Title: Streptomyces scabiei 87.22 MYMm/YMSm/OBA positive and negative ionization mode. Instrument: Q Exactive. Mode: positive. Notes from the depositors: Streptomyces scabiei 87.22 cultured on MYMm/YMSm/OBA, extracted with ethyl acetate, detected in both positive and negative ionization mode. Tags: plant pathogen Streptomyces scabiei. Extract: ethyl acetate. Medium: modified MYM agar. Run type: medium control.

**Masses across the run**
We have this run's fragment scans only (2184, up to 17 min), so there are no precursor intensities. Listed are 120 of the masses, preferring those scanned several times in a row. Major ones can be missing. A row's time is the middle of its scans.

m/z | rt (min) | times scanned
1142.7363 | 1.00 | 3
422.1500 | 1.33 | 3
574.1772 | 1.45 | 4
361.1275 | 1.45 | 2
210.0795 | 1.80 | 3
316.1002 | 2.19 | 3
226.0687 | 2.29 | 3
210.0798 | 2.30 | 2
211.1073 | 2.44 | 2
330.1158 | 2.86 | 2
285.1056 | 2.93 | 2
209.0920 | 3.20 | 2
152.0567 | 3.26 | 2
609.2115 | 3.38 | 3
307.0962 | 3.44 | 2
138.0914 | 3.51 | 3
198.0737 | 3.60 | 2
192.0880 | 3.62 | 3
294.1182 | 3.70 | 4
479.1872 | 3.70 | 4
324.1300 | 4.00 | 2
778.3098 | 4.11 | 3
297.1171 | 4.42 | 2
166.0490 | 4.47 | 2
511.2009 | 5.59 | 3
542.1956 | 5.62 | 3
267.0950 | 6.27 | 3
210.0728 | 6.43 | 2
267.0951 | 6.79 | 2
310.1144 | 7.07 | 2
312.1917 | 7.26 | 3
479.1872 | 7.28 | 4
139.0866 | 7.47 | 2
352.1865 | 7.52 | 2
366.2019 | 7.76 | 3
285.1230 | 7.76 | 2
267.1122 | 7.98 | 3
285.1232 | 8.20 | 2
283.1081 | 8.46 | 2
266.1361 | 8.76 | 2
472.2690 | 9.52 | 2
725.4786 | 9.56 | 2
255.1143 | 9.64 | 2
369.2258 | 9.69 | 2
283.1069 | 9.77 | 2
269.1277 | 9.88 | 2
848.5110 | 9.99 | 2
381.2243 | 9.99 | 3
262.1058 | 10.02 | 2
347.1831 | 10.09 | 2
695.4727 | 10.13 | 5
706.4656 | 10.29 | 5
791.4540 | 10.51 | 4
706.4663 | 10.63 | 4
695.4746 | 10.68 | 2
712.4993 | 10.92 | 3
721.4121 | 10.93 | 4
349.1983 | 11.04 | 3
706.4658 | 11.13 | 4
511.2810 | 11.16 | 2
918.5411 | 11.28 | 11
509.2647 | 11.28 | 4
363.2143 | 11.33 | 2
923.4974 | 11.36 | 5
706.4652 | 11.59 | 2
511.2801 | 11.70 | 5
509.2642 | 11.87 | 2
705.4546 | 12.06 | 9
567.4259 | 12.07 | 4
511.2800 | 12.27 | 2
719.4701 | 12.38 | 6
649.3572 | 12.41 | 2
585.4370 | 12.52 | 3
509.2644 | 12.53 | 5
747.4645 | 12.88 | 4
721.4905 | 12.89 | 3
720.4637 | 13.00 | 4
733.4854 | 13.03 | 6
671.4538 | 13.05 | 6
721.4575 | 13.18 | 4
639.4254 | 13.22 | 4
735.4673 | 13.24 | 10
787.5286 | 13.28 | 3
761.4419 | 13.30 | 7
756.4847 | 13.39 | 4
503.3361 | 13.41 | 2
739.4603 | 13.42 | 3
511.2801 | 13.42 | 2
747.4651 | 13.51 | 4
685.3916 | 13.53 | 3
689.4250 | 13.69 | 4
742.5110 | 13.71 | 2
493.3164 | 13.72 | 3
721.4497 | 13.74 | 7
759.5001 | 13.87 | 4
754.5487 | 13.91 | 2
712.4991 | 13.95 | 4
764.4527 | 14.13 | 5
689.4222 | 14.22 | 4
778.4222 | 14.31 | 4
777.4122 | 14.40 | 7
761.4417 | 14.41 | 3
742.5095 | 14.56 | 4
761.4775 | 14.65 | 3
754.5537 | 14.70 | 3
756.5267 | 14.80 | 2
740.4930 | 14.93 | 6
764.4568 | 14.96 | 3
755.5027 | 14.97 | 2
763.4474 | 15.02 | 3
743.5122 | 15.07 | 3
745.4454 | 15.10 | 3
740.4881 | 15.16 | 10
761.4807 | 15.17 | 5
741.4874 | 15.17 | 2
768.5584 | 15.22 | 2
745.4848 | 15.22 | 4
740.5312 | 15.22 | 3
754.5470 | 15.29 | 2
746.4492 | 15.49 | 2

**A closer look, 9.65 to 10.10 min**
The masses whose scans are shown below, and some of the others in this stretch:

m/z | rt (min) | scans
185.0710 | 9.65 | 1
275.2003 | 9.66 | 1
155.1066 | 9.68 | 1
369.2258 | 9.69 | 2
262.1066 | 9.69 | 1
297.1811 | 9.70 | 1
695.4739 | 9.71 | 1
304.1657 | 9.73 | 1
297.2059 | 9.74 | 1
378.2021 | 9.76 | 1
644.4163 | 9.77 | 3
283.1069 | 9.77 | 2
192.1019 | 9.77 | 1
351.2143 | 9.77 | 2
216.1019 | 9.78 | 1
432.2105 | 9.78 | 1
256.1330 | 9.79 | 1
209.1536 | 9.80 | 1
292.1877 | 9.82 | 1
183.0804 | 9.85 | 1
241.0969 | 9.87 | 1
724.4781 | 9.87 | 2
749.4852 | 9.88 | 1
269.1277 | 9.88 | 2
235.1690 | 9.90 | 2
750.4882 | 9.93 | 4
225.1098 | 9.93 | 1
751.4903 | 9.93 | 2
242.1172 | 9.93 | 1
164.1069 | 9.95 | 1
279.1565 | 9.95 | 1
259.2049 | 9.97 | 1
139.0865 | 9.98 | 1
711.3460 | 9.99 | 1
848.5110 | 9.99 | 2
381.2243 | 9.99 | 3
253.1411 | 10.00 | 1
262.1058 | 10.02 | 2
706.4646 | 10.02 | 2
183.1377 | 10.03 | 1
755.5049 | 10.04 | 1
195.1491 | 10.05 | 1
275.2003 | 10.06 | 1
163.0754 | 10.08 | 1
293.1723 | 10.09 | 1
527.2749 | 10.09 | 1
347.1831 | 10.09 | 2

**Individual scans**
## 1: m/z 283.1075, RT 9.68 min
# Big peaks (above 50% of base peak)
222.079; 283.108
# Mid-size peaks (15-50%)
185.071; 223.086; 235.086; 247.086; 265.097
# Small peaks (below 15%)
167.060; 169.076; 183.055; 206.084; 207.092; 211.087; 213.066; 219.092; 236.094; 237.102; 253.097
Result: Ion C16H15N2O3+, likely [M+H]+ of C16H14N2O3; structure open.
Fragment ions: 167.060 C11H7N2+ (loss of C5H8O3) | 169.076 C11H9N2+ (loss of C5H6O3) | 183.055 C11H7N2O+ (loss of C5H8O2) | 185.071 C11H9N2O+ (loss of C5H6O2) | 206.084 C14H10N2+• | 207.092 C14H11N2+ (loss of C2H4O3) | 211.087 C13H11N2O+ (loss of C3H4O2) | 213.066 C12H9N2O2+ (loss of C4H6O) | 219.092 C15H11N2+ (loss of CH2O2 + H2O) | 222.079 C14H10N2O+• | 223.086 C14H11N2O+ (loss of C2H4O2) | 235.086 C15H11N2O+ (loss of CH4O2) | 237.102 C15H13N2O+ (loss of CH2O2) | 247.086 C16H11N2O+ (loss of 2 H2O) | 253.097 C15H13N2O2+ (loss of CH2O) | 265.097 C16H13N2O2+ (loss of H2O) | 283.108 precursor
Ranked candidates: O=C(CO)CCC(=O)c1nccc2c1[nH]c1ccccc12 as [M+H]+ (in silico), p=0.13 | 3,4,5-trihydroxy-1-(9H-pyrido[3,4-b]indol-1-yl)pentan-1-one, O=C(CC(O)C(O)CO)c1nccc2c1[nH]c1ccccc12 as [M+H-H2O]+, p=0.07 | OCC(O)C1C=C(O)c2nccc3c4ccccc4n1c23 as [M+H]+ (in silico), p=0.03 | not listed, p=0.77

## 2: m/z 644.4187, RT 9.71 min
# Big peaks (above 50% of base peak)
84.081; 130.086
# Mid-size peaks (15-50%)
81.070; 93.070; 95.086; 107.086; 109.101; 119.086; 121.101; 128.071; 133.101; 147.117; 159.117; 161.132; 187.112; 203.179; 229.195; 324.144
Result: Composition C37H58NO8+; not identified further.
Fragment ions: 81.070 C6H9+ | 84.081 C5H10N+ | 93.070 C7H9+ | 95.086 C7H11+ | 107.086 C8H11+ | 109.101 C8H13+ | 119.086 C9H11+ | 121.101 C9H13+ | 128.071 C6H10NO2+ | 130.086 C6H12NO2+ | 133.101 C10H13+ | 147.117 C11H15+ | 159.117 C12H15+ | 161.132 C12H17+ | 187.112 C13H15O+ | 203.179 C15H23+ | 229.195 C17H25+ | 324.144 C16H22NO6+

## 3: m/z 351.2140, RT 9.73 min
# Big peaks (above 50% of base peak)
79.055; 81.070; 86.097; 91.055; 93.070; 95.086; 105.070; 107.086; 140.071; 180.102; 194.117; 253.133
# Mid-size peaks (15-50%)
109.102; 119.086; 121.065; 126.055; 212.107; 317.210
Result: By mass alone: 140.071 C7H10NO2+, 126.055 C6H8NO2+, 121.065 C8H9O+, 119.086 C9H11+, 109.102 C8H13+, 107.086 C8H11+, 105.070 C8H9+, 95.086 C7H11+, 93.070 C7H9+, 91.055 C7H7+, 86.097 C5H12N+, 81.070 C6H9+, 79.055 C6H7+. Often a marker: 91.055 (benzyl or tropylium); isomers are possible.

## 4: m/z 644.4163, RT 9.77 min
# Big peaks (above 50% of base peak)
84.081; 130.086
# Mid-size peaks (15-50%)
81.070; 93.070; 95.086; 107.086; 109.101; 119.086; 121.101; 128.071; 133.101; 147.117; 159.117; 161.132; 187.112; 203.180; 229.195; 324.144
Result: Composition C37H58NO8+; not identified further.
Fragment ions: 81.070 C6H9+ | 84.081 C5H10N+ | 93.070 C7H9+ | 95.086 C7H11+ | 107.086 C8H11+ | 109.101 C8H13+ | 119.086 C9H11+ | 121.101 C9H13+ | 128.071 C6H10NO2+ | 130.086 C6H12NO2+ | 133.101 C10H13+ | 147.117 C11H15+ | 159.117 C12H15+ | 161.132 C12H17+ | 187.112 C13H15O+ | 203.180 C15H23+ | 229.195 C17H25+ | 324.144 C16H22NO6+

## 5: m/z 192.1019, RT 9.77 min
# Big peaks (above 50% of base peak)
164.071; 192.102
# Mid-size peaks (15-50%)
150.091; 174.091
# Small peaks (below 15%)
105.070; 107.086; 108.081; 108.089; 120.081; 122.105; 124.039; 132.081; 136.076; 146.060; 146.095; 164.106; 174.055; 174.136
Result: Composition C11H14NO2+; not identified further.
Fragment ions: 105.070 C8H9+ (loss of C3H5NO2) | 108.081 C7H10N+ (loss of C4H4O2) | 120.081 C8H10N+ (loss of C3H4O2) | 124.039 C6H6NO2+ (loss of C5H8) | 132.081 C9H10N+ (loss of C2H4O2) | 146.060 C9H8NO+ (loss of C2H6O) | 150.091 C9H12NO+ (loss of C2H2O) | 164.071 C9H10NO2+ (loss of C2H4) | 174.091 C11H12NO+ (loss of H2O) | 192.102 precursor

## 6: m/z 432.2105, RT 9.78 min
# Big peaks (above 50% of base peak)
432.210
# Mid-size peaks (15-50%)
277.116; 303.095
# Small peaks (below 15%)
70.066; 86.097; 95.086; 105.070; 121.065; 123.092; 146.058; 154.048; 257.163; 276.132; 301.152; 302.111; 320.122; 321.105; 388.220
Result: Ion C20H31N3NaO6+, likely [M+Na]+ of C20H31N3O6; structure open.
Fragment ions: 70.066 C4H8N+ | 86.097 C5H12N+ | 95.086 C7H11+ | 105.070 C8H9+ | 123.092 C7H11N2+ | 154.048 C5H9NNaO3+ | 257.163 C14H22N2NaO+ (loss of C6H9NO5) | 276.132 C12H19N3NaO3+ (loss of C8H12O3) | 277.116 C12H18N2NaO4+ (loss of C8H13NO2) | 301.152 C15H22N2NaO3+ (loss of C5H9NO3) | 302.111 C13H17N3NaO4+ (loss of C7H14O2) | 303.095 C13H16N2NaO5+ (loss of C7H15NO) | 320.122 C13H19N3NaO5+ (loss of C7H12O) | 321.105 C13H18N2NaO6+ (loss of C7H13N) | 432.210 precursor

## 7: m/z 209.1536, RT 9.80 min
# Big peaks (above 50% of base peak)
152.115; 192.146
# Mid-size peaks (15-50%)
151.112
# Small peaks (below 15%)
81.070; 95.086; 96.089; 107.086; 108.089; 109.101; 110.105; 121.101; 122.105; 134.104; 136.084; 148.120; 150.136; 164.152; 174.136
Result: Ion C13H21O2+, likely [M+H]+ of C13H20O2; structure open. Much of the strong signal is not assigned to this ion.

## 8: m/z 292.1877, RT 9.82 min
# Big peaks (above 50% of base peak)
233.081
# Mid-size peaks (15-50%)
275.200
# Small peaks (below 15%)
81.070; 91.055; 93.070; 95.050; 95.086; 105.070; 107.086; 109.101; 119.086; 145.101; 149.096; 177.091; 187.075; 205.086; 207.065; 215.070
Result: By mass alone: 109.101 C8H13+, 107.086 C8H11+, 95.086 C7H11+, 95.050 C6H7O+, 93.070 C7H9+, 91.055 C7H7+, 81.070 C6H9+.

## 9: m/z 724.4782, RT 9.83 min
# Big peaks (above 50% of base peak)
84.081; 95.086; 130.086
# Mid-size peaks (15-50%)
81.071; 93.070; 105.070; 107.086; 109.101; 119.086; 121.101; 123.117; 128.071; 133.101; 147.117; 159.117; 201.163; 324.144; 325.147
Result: Candidate ion formulas, none certain: C43H66NO8+, score 0.69. Top candidate: [M+H]+ of C43H65NO8. Under C43H66NO8+: peaks explained: 324.144 C16H22NO6+, 201.163 C15H21+, 159.117 C12H15+, 147.117 C11H15+, 133.101 C10H13+, 130.086 C6H12NO2+, 128.071 C6H10NO2+, 123.117 C9H15+, 121.101 C9H13+, 119.086 C9H11+, 109.101 C8H13+, 107.086 C8H11+, 105.070 C8H9+, 95.086 C7H11+, 93.070 C7H9+, 84.081 C5H10N+, 81.071 C6H9+.

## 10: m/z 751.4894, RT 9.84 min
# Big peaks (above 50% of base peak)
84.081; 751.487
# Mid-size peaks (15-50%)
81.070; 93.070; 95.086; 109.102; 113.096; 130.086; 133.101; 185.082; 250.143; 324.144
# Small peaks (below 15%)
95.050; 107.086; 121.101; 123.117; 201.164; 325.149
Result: By mass alone: 133.101 C10H13+, 130.086 C6H12NO2+, 123.117 C9H15+, 121.101 C9H13+, 113.096 C7H13O+, 109.102 C8H13+, 107.086 C8H11+, 95.086 C7H11+, 95.050 C6H7O+, 93.070 C7H9+, 84.081 C5H10N+, 81.070 C6H9+. Often a marker: 84.081 (lysine or pipecolate immonium); isomers are possible.

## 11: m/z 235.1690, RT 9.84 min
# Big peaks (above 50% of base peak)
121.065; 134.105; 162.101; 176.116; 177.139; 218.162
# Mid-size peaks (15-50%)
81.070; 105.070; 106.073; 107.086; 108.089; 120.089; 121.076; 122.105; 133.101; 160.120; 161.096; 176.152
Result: Ion C15H23O2+, likely [M+H]+ of C15H22O2; structure open. Much of the strong signal is not assigned to this ion.

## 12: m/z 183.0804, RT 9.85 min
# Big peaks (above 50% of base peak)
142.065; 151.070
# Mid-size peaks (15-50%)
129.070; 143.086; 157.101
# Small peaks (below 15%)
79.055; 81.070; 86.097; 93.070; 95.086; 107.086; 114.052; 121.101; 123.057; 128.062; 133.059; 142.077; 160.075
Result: Ion formula probably C13H11O+. May be an in-source fragment. Much of the strong signal is not assigned to this ion.

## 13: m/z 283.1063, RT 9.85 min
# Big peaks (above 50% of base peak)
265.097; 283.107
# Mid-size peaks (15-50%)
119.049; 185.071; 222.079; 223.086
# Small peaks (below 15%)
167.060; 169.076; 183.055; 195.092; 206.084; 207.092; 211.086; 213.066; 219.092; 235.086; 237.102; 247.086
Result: Ion C16H15N2O3+, likely [M+H]+ of C16H14N2O3; structure open.
Fragment ions: 119.049 C8H7O+ (loss of C8H8N2O2) | 167.060 C11H7N2+ (loss of C5H8O3) | 169.076 C11H9N2+ (loss of C5H6O3) | 183.055 C11H7N2O+ (loss of C5H8O2) | 185.071 C11H9N2O+ (loss of C5H6O2) | 195.092 C13H11N2+ (loss of C3H4O3) | 206.084 C14H10N2+• | 207.092 C14H11N2+ (loss of C2H4O3) | 211.086 C13H11N2O+ (loss of C3H4O2) | 213.066 C12H9N2O2+ (loss of C4H6O) | 219.092 C15H11N2+ (loss of CH2O2 + H2O) | 222.079 C14H10N2O+• | 223.086 C14H11N2O+ (loss of C2H4O2) | 235.086 C15H11N2O+ (loss of CH4O2) | 237.102 C15H13N2O+ (loss of CH2O2) | 247.086 C16H11N2O+ (loss of 2 H2O) | 265.097 C16H13N2O2+ (loss of H2O) | 283.107 precursor
Ranked candidates: O=C(CO)CCC(=O)c1nccc2c1[nH]c1ccccc12 as [M+H]+ (in silico), p=0.13 | 3,4,5-trihydroxy-1-(9H-pyrido[3,4-b]indol-1-yl)pentan-1-one, O=C(CC(O)C(O)CO)c1nccc2c1[nH]c1ccccc12 as [M+H-H2O]+, p=0.07 | OCC(O)C1C=C(O)c2nccc3c4ccccc4n1c23 as [M+H]+ (in silico), p=0.03 | not listed, p=0.77

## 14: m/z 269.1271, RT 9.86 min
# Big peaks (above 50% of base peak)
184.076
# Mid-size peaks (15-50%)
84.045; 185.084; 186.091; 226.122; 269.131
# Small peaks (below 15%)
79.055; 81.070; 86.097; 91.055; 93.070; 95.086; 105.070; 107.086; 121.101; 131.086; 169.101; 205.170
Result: Likely calcium adduct ion: CaC10H24NO3Na+.

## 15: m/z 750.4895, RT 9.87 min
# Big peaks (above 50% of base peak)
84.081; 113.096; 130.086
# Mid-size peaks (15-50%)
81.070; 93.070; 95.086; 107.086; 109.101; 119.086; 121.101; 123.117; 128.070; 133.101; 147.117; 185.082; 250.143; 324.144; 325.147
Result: By mass alone: 147.117 C11H15+, 133.101 C10H13+, 130.086 C6H12NO2+, 128.070 C6H10NO2+, 123.117 C9H15+, 121.101 C9H13+, 119.086 C9H11+, 113.096 C7H13O+, 109.101 C8H13+, 107.086 C8H11+, 95.086 C7H11+, 93.070 C7H9+, 84.081 C5H10N+, 81.070 C6H9+. Often a marker: 84.081 (lysine or pipecolate immonium); isomers are possible. Candidate ion formulas, none certain: C40H68N3O10+, score 0.09.

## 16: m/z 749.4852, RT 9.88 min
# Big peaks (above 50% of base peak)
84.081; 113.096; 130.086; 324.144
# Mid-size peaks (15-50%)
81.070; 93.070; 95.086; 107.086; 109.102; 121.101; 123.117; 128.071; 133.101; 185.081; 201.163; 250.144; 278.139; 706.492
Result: By mass alone: 133.101 C10H13+, 130.086 C6H12NO2+, 128.071 C6H10NO2+, 123.117 C9H15+, 121.101 C9H13+, 113.096 C7H13O+, 109.102 C8H13+, 107.086 C8H11+, 95.086 C7H11+, 93.070 C7H9+, 84.081 C5H10N+, 81.070 C6H9+. Often a marker: 84.081 (lysine or pipecolate immonium); isomers are possible. Candidate ion formulas, none certain: C41H70N2O8P+, score 0.15.

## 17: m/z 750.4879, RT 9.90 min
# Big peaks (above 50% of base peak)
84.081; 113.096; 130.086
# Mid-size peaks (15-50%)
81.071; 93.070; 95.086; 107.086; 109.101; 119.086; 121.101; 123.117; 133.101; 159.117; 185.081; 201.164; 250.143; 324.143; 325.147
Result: By mass alone: 159.117 C12H15+, 133.101 C10H13+, 130.086 C6H12NO2+, 123.117 C9H15+, 121.101 C9H13+, 119.086 C9H11+, 113.096 C7H13O+, 109.101 C8H13+, 107.086 C8H11+, 95.086 C7H11+, 93.070 C7H9+, 84.081 C5H10N+, 81.071 C6H9+. Often a marker: 84.081 (lysine or pipecolate immonium); isomers are possible.

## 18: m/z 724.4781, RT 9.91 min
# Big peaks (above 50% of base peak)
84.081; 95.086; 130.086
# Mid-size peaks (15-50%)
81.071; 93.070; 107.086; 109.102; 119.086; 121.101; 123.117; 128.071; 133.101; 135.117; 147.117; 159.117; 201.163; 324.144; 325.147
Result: Candidate ion formulas, none certain: C43H66NO8+, score 0.67. Top candidate: [M+H]+ of C43H65NO8. Under C43H66NO8+: fragments: 324.144 C16H22NO6+, 201.163 C15H21+, 159.117 C12H15+, 147.117 C11H15+, 135.117 C10H15+, 133.101 C10H13+, 130.086 C6H12NO2+, 128.071 C6H10NO2+, 123.117 C9H15+, 121.101 C9H13+, 119.086 C9H11+, 109.102 C8H13+, 107.086 C8H11+, 95.086 C7H11+, 93.070 C7H9+, 84.081 C5H10N+, 81.071 C6H9+.

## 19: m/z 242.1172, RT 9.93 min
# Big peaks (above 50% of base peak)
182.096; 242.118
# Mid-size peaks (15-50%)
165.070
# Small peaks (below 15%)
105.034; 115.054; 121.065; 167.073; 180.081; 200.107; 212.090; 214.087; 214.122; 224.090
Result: Composition C15H16NO2+; not identified further.
Fragment ions: 105.034 C7H5O+ (loss of C8H11NO) | 121.065 C8H9O+ (loss of C7H7NO) | 165.070 C13H9+ (loss of C2H7NO2) | 180.081 C13H10N+ (loss of C2H6O2) | 182.096 C13H12N+ (loss of C2H4O2) | 200.107 C13H14NO+ (loss of C2H2O) | 214.122 C14H16NO+ (loss of CO) | 242.118 precursor

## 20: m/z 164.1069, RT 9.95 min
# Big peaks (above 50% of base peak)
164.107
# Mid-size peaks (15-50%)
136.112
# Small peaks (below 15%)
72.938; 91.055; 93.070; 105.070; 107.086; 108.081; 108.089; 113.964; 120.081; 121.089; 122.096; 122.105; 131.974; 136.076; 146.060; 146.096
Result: Composition C10H14NO+; not identified further.
Fragment ions: 91.055 C7H7+ (loss of C3H7NO) | 93.070 C7H9+ (loss of C3H5NO) | 105.070 C8H9+ (loss of C2H5NO) | 107.086 C8H11+ (loss of C2H3NO) | 108.081 C7H10N+ (loss of C3H4O) | 120.081 C8H10N+ (loss of C2H4O) | 121.089 C8H11N+• | 122.096 C8H12N+ (loss of C2H2O) | 136.076 C8H10NO+ (loss of C2H4) | 136.112 C9H14N+ (loss of CO) | 164.107 precursor

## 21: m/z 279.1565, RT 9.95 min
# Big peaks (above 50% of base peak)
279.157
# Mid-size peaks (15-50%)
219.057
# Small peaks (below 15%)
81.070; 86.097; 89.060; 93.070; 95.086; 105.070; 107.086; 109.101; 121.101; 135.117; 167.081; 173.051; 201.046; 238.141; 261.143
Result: Ion formula probably C14H24NaO4+. A better scan would help confirm this.

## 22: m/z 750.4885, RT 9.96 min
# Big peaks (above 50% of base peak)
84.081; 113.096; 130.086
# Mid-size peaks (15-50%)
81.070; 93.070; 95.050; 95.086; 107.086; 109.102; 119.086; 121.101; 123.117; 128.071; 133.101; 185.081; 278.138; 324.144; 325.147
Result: By mass alone: 133.101 C10H13+, 130.086 C6H12NO2+, 128.071 C6H10NO2+, 123.117 C9H15+, 121.101 C9H13+, 119.086 C9H11+, 113.096 C7H13O+, 109.102 C8H13+, 107.086 C8H11+, 95.086 C7H11+, 95.050 C6H7O+, 93.070 C7H9+, 84.081 C5H10N+, 81.070 C6H9+. Often a marker: 84.081 (lysine or pipecolate immonium); isomers are possible.

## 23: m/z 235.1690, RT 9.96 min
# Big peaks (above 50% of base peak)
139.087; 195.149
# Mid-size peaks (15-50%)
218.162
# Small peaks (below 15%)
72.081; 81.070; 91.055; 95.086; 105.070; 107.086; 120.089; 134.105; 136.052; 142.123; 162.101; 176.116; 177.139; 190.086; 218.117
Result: Ion C15H23O2+, likely [M+H]+ of C15H22O2; structure open. Much of the strong signal is not assigned to this ion.

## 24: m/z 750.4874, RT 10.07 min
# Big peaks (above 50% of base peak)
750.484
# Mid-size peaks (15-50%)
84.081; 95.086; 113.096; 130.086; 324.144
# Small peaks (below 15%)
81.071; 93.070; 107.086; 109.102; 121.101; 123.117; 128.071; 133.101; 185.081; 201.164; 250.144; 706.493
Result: By mass alone: 133.101 C10H13+, 130.086 C6H12NO2+, 128.071 C6H10NO2+, 123.117 C9H15+, 121.101 C9H13+, 113.096 C7H13O+, 109.102 C8H13+, 107.086 C8H11+, 95.086 C7H11+, 93.070 C7H9+, 84.081 C5H10N+, 81.071 C6H9+. Often a marker: 84.081 (lysine or pipecolate immonium); isomers are possible.

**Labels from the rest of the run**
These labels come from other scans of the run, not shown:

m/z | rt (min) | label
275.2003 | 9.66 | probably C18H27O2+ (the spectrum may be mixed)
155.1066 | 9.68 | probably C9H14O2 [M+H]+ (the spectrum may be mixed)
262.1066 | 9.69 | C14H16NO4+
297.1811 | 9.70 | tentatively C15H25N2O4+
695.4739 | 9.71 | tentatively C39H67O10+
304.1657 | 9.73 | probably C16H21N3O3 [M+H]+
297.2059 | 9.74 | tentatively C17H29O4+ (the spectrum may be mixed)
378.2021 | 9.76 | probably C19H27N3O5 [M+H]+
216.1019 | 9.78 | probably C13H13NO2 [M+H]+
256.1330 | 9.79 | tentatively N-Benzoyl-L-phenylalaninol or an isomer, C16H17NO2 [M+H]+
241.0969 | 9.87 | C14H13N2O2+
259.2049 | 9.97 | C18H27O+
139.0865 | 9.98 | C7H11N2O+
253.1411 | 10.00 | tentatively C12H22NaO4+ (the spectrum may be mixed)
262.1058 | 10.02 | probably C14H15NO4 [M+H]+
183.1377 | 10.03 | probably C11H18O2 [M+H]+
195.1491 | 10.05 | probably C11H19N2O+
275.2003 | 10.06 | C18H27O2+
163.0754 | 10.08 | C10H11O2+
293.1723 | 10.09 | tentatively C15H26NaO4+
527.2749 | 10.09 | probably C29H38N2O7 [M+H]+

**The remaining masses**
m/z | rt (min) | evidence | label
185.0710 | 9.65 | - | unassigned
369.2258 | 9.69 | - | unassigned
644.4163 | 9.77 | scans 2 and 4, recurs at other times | C37H58NO8+ (perhaps background, or a peak's tail)
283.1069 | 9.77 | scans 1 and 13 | probably C16H14N2O3 [M+H]+
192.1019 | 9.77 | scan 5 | C11H14NO2+
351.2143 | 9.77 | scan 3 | unassigned
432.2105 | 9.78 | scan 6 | probably C20H31N3O6 [M+Na]+
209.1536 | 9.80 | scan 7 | probably C13H20O2 [M+H]+ (the spectrum may be mixed)
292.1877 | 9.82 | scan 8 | unassigned
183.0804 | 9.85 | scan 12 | tentatively C13H11O+ (the spectrum may be mixed)
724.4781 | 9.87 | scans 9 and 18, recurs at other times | unassigned (perhaps background, or a peak's tail)
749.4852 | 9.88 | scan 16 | unassigned
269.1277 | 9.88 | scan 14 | probably a calcium adduct ion
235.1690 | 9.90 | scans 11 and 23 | probably C15H22O2 [M+H]+ (the spectrum may be mixed)
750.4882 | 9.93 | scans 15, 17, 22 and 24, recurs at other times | unassigned (perhaps background, or a peak's tail)
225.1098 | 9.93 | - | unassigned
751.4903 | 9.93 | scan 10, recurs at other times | unassigned (perhaps background, or a peak's tail)
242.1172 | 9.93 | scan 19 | C15H16NO2+
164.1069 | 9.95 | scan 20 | C10H14NO+
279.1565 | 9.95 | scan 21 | tentatively C14H24NaO4+
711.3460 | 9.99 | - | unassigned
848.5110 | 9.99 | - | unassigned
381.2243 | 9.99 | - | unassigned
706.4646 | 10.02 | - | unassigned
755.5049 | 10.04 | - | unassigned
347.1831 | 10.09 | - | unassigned